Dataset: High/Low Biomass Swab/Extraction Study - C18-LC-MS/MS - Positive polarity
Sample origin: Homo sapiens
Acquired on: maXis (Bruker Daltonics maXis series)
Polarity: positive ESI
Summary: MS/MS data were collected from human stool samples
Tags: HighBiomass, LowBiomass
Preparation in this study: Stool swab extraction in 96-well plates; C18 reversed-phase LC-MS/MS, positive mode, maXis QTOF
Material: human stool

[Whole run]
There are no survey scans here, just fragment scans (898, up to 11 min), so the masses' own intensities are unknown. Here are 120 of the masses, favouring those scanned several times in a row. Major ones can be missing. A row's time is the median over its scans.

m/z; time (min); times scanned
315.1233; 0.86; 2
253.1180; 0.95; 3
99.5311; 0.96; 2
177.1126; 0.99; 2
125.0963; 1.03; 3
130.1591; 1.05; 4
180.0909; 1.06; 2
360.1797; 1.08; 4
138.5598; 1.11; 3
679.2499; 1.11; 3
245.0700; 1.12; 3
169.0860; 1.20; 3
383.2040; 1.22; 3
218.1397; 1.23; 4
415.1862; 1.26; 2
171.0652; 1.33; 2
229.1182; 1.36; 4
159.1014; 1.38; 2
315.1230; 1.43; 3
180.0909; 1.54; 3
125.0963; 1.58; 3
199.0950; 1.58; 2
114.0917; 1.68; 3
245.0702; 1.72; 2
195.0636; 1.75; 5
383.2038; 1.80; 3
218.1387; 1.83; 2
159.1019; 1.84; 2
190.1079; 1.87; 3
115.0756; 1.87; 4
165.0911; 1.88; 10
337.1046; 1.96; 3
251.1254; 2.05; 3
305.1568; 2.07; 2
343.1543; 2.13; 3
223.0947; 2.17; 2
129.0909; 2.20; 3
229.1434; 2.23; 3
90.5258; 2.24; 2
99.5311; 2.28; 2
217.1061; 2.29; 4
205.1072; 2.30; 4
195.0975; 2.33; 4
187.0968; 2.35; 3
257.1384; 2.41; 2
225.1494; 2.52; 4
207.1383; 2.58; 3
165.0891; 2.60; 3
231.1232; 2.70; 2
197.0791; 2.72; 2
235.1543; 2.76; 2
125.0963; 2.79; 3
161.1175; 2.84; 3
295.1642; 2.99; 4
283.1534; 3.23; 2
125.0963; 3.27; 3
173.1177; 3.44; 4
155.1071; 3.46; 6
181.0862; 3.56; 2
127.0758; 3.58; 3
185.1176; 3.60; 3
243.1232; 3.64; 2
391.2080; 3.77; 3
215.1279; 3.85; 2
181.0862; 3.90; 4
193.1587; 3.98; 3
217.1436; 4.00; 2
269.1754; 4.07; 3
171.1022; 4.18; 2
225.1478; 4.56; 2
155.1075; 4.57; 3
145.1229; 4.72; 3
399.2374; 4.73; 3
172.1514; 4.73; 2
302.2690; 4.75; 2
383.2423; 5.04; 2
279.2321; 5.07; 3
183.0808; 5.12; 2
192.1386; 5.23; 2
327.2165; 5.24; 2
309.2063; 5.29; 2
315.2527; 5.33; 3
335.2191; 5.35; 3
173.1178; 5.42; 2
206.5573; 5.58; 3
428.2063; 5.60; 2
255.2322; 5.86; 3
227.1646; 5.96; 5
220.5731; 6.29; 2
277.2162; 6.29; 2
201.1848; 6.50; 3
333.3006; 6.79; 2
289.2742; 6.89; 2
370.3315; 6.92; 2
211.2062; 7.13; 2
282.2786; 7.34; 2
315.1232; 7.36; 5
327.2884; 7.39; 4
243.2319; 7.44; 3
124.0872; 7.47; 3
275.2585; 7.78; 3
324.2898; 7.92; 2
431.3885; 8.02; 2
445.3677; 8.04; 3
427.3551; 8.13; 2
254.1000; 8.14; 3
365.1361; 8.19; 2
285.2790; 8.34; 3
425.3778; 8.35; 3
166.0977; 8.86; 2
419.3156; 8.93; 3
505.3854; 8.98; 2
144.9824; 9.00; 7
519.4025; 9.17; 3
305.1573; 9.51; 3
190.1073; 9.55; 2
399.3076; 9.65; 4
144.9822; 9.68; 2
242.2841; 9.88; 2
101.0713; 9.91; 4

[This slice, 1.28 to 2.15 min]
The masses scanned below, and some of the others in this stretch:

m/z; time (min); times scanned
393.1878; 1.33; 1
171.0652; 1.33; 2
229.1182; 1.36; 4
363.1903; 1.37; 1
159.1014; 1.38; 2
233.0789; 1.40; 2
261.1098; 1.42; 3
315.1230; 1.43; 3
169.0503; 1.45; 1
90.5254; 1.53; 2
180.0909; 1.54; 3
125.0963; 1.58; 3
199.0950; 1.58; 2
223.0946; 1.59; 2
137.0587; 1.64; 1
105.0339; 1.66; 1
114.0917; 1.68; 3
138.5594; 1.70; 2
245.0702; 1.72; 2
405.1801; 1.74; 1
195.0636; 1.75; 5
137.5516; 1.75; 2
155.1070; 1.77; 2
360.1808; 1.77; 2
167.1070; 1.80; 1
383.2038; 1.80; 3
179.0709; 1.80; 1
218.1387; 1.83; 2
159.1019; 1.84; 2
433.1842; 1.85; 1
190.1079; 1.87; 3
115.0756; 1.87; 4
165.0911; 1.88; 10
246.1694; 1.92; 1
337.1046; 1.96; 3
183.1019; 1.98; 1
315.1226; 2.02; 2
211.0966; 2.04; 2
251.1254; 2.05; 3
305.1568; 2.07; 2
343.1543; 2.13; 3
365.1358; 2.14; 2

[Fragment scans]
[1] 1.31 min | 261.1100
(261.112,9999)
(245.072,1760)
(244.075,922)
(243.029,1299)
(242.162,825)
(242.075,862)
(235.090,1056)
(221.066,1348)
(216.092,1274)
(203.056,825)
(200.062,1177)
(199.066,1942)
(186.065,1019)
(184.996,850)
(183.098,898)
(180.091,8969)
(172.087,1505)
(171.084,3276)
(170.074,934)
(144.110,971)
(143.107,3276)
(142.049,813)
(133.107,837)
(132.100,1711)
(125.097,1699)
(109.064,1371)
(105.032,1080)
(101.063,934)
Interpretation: Ion C13H18NaO4+, likely [M+Na]+ of C13H18O4; structure open. This ion alone may not settle the call.
Assigned peaks: 109.064 C7H9O+; 125.097 C8H13O+; 143.107 C8H15O2+; 261.112 precursor

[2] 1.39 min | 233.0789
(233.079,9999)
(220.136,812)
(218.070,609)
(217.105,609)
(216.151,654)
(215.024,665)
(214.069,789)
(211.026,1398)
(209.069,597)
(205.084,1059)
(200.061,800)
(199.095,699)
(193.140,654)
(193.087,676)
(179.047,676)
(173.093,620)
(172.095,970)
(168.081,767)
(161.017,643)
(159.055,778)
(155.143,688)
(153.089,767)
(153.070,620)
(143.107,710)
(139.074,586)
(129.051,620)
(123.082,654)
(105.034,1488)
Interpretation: Ion formula C11H14NaO4+; adduct and structure open. This ion alone may not settle the call.

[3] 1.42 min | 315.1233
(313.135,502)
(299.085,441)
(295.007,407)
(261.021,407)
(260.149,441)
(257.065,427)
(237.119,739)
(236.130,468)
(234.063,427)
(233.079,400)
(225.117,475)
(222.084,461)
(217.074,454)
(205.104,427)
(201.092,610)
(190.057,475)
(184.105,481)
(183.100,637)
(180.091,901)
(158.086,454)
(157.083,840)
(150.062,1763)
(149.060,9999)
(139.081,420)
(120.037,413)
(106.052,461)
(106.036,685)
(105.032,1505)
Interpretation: Tentatively Diethylene glycol dibenzoate, O=C(OCCOCCOC(=O)c1ccccc1)c1ccccc1 or a related isomer (C18H18O5, [M+H]+).
Possible structures for C18H18O5 [M+H]+ (probability): Diethylene glycol dibenzoate, O=C(OCCOCCOC(=O)c1ccccc1)c1ccccc1, p=0.43; not listed, p=0.57
Assigned peaks: 105.032 C7H5O+; 149.060 C9H9O2+; 183.100 C10H15O3+; 201.092 C13H13O2+; 233.079 C13H13O4+ (C5H6O lost)

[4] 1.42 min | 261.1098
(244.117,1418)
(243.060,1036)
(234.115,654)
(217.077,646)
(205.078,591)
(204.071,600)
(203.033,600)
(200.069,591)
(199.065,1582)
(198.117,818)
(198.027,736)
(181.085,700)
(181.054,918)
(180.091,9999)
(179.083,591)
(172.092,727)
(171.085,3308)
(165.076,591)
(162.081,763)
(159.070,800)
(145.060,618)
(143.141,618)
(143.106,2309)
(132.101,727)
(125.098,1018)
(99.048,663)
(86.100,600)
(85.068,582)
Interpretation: Ion C13H18NaO4+, likely [M+Na]+ of C13H18O4; structure open. This ion alone may not settle the call.
Assigned peaks: 143.106 C8H15O2+; 203.033 C9H8NaO4+ (C4H10 lost)

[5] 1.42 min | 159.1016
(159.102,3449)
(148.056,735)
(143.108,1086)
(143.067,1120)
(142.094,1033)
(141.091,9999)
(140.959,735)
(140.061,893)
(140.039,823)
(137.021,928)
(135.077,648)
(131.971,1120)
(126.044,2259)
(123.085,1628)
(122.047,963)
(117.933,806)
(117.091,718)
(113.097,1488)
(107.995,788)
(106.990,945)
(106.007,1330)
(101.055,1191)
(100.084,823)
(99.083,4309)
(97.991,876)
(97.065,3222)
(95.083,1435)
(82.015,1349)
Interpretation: Ion C8H15O3+, likely [M+H]+ of C8H14O3; structure open.

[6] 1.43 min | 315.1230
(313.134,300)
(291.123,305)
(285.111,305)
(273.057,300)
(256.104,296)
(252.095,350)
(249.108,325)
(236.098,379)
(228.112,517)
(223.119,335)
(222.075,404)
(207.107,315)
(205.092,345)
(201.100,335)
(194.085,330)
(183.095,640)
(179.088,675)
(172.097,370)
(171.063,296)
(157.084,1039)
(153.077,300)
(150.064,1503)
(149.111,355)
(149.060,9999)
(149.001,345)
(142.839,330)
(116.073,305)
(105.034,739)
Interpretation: Tentatively Diethylene glycol dibenzoate, O=C(OCCOCCOC(=O)c1ccccc1)c1ccccc1 or a related isomer (C18H18O5, [M+H]+). This scan alone may not settle the call.
Possible structures for C18H18O5 [M+H]+ (probability): Diethylene glycol dibenzoate, O=C(OCCOCCOC(=O)c1ccccc1)c1ccccc1, p=0.35; not listed, p=0.65
Assigned peaks: 105.034 C7H5O+; 149.060 C9H9O2+

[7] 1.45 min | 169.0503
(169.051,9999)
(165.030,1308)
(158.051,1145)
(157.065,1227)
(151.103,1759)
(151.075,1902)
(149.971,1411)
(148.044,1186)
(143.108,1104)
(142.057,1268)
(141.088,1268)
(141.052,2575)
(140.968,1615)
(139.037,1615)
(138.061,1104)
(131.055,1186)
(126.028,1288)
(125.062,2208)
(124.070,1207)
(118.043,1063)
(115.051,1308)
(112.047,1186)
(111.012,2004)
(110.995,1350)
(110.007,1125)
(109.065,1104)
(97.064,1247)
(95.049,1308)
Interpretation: Tentative composition C8H9O4+. This scan alone may not settle the call. Much of the strong signal is not assigned to this ion.

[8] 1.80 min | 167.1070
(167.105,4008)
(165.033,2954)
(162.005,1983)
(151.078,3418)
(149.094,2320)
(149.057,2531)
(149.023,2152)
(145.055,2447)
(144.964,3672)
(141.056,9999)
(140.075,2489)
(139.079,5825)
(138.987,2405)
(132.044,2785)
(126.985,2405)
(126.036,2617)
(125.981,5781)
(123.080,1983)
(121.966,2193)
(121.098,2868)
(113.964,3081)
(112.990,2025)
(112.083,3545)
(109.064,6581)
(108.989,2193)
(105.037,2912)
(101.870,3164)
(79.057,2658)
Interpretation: Tentative composition C10H15O2+. Much of the strong signal is not assigned to this ion.

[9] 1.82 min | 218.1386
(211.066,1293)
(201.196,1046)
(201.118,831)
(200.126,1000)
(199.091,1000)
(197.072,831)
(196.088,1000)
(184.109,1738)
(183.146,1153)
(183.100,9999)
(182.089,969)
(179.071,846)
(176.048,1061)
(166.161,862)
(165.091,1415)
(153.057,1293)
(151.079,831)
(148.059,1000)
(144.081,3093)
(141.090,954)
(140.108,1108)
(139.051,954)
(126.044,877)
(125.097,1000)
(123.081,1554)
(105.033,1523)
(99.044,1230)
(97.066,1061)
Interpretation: Ion formula C10H20NO4+; adduct and structure open.
Assigned peaks: 97.066 C6H9O+; 99.044 C5H7O2+; 105.033 C7H5O+; 123.081 C8H11O+; 125.097 C8H13O+ (C2H7NO3 lost); 141.090 C8H13O2+ (C2H7NO2 lost); 165.091 C10H13O2+ (2 H2O + NH3 lost); 183.100 C10H15O3+ (H2O + NH3 lost)

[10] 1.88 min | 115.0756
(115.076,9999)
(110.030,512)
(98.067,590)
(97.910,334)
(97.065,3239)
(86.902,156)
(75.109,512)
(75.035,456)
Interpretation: Ion C6H11O2+, likely [M+H]+ of C6H10O2; structure open.
Possible structures for C6H10O2 [M+H]+ (probability): Gamma-Caprolactone, CCC1CCC(=O)O1, p=0.24; not listed, p=0.76
Assigned peaks: 97.065 C6H9O+ (H2O lost); 115.076 precursor

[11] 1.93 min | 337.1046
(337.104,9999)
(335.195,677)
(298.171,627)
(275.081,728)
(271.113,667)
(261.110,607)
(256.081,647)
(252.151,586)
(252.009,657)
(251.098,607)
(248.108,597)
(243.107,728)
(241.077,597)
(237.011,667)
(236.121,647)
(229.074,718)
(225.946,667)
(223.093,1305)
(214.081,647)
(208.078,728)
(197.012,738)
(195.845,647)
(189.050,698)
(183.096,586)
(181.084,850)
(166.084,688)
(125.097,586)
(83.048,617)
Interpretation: Tentative composition C18H18NaO5+. This ion alone may not settle the call.

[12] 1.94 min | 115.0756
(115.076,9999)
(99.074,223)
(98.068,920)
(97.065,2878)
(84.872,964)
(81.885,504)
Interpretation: Ion C6H11O2+, likely [M+H]+ of C6H10O2; structure open.
Possible structures for C6H10O2 [M+H]+ (probability): Gamma-Caprolactone, CCC1CCC(=O)O1, p=0.26; 4-hydroxy-2-methylpent-4-enal, C=C(O)CC(C)C=O, p=0.07; not listed, p=0.67
Assigned peaks: 97.065 C6H9O+ (H2O lost); 115.076 precursor

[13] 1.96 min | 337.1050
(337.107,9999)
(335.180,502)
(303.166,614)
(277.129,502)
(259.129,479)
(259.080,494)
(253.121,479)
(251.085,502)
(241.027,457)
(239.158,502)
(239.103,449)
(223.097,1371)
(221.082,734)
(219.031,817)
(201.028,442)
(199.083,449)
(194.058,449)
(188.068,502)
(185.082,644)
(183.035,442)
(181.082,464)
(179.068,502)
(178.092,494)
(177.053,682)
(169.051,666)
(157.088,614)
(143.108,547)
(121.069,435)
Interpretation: Tentative composition C18H18NaO5+. This ion alone may not settle the call.

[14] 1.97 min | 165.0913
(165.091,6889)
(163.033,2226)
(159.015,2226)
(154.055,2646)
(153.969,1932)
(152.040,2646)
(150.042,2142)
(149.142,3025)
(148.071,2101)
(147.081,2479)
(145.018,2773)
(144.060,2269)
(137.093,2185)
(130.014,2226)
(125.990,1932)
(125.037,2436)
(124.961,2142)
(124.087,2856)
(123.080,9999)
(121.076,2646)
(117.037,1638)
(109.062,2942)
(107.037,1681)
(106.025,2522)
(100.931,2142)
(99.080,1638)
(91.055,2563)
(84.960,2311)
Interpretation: Mass differences fit H2O to 147.081, C2H2O to 123.080. Fragments with one fitting formula: 91.055 C7H7+.

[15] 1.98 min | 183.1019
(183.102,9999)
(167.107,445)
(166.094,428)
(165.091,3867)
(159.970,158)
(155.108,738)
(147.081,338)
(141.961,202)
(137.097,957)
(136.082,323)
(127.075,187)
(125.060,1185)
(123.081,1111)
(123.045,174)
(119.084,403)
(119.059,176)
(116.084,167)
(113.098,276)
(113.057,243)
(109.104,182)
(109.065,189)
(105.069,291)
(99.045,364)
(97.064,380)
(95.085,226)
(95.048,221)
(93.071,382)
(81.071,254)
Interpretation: Ion formula C10H15O3+; adduct and structure open.
Assigned peaks: 81.071 C6H9+; 93.071 C7H9+ (C3H6O3 lost); 95.048 C6H7O+ (C4H8O2 lost); 95.085 C7H11+ (C3H4O3 lost); 97.064 C6H9O+ (C4H6O2 lost); 99.045 C5H7O2+ (C5H8O lost); 105.069 C8H9+ (C2H6O3 lost); 109.065 C7H9O+ (C3H6O2 lost); 123.045 C7H7O2+ (C3H8O lost); 123.081 C8H11O+ (C2H4O2 lost); 125.060 C7H9O2+ (C3H6O lost); 127.075 C7H11O2+ (C3H4O lost); 137.097 C9H13O+ (CH2O2 lost); 147.081 C10H11O+ (2 H2O lost); 155.108 C9H15O2+ (CO lost); 165.091 C10H13O2+ (H2O lost); 183.102 precursor

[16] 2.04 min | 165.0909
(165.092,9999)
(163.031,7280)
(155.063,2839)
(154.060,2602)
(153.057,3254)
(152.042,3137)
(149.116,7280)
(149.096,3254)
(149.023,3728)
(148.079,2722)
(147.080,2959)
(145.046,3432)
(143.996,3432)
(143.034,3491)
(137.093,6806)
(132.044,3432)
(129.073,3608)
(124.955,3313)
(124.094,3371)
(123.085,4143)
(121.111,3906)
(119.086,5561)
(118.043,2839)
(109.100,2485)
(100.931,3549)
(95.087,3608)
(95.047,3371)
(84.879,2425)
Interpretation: Tentative composition C10H13O2+. Much of the strong signal is not assigned to this ion.

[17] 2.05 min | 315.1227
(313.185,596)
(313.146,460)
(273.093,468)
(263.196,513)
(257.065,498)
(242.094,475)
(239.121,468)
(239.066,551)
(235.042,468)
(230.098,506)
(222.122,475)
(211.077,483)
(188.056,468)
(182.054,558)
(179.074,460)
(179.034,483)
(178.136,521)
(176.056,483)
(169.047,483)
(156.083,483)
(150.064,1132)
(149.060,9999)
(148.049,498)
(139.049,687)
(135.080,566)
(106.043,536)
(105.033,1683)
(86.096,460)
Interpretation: Tentative composition C18H19O5+.
Possible structures for C18H18O5 [M+H]+ (probability): Diethylene glycol dibenzoate, O=C(OCCOCCOC(=O)c1ccccc1)c1ccccc1, p=0.40; not listed, p=0.60
Assigned peaks: 105.033 C7H5O+; 135.080 C9H11O+; 149.060 C9H9O2+; 179.034 C9H7O4+; 211.077 C14H11O2+

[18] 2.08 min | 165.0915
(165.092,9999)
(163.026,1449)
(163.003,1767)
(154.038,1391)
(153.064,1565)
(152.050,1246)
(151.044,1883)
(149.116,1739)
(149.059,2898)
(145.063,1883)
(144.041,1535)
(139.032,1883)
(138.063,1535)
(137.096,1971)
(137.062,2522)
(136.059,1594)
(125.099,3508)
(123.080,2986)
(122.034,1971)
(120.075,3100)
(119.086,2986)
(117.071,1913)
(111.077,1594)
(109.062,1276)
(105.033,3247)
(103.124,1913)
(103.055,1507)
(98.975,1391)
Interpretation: Tentative composition C10H13O2+. Much of the strong signal is not assigned to this ion.

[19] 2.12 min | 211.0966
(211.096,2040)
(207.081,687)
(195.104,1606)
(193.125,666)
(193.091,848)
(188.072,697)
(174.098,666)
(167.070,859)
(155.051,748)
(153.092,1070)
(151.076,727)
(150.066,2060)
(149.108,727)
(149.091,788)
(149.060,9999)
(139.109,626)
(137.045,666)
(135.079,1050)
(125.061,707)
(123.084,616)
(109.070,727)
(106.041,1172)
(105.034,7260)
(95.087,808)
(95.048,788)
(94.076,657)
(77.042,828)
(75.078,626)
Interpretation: Ion C11H15O4+, likely [M+H]+ of C11H14O4; structure open.
Possible structures for C11H14O4 [M+H]+ (probability): 2-(2-Hydroxyethoxy)ethyl benzoate, O=C(OCCOCCO)c1ccccc1, p=0.15; not listed, p=0.85
Assigned peaks: 95.048 C6H7O+; 95.087 C7H11+; 105.034 C7H5O+; 125.061 C7H9O2+ (C4H6O2 lost); 149.060 C9H9O2+ (C2H6O2 lost); 151.076 C9H11O2+ (C2H4O2 lost); 153.092 C9H13O2+ (C2H2O2 lost); 167.070 C9H11O3+ (C2H4O lost); 211.096 precursor

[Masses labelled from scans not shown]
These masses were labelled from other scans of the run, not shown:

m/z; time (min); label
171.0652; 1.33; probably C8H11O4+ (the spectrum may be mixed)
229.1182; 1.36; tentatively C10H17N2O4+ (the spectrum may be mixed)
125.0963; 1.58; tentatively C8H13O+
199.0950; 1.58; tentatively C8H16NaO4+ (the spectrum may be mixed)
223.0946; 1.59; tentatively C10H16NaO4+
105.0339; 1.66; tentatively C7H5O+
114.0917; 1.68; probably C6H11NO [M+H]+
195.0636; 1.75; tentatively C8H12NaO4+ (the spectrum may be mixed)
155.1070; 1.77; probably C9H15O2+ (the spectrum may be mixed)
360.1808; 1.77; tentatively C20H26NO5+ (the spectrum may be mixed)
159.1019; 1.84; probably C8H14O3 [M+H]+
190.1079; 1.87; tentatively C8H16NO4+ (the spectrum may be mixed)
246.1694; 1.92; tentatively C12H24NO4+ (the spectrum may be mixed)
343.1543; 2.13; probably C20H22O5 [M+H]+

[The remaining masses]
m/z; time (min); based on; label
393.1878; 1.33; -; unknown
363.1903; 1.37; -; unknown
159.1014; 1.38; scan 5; probably C8H14O3 [M+H]+
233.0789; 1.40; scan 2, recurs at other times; probably C11H14NaO4+ (perhaps background, or a peak's tail)
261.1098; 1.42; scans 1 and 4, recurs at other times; probably C13H18O4 [M+Na]+ (perhaps background, or a peak's tail)
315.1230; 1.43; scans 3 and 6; tentatively Diethylene glycol dibenzoate or an isomer, C18H18O5 [M+H]+, usually a lab contaminant
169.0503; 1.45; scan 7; tentatively C8H9O4+ (the spectrum may be mixed)
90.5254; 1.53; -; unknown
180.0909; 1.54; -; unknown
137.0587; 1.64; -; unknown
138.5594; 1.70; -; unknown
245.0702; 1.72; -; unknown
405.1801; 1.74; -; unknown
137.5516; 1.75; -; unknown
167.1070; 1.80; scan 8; tentatively C10H15O2+ (the spectrum may be mixed)
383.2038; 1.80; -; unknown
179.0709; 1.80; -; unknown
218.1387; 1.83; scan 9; C10H20NO4+
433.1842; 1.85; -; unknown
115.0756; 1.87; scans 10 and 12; probably C6H10O2 [M+H]+
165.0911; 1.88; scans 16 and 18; tentatively C10H13O2+ (the spectrum may be mixed)
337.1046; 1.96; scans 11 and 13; tentatively C18H18NaO5+
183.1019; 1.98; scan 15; C10H15O3+
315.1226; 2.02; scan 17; tentatively C18H19O5+
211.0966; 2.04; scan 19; probably C11H14O4 [M+H]+
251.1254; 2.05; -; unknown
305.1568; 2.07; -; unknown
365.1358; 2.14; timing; probably [M+Na]+ of the molecule that gives 343.1543 (C20H22O5)

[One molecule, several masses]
- At 2.13 min, 2 masses probably come from one molecule, C20H22O5: 343.1543 [M+H]+ and 365.1358 [M+Na]+.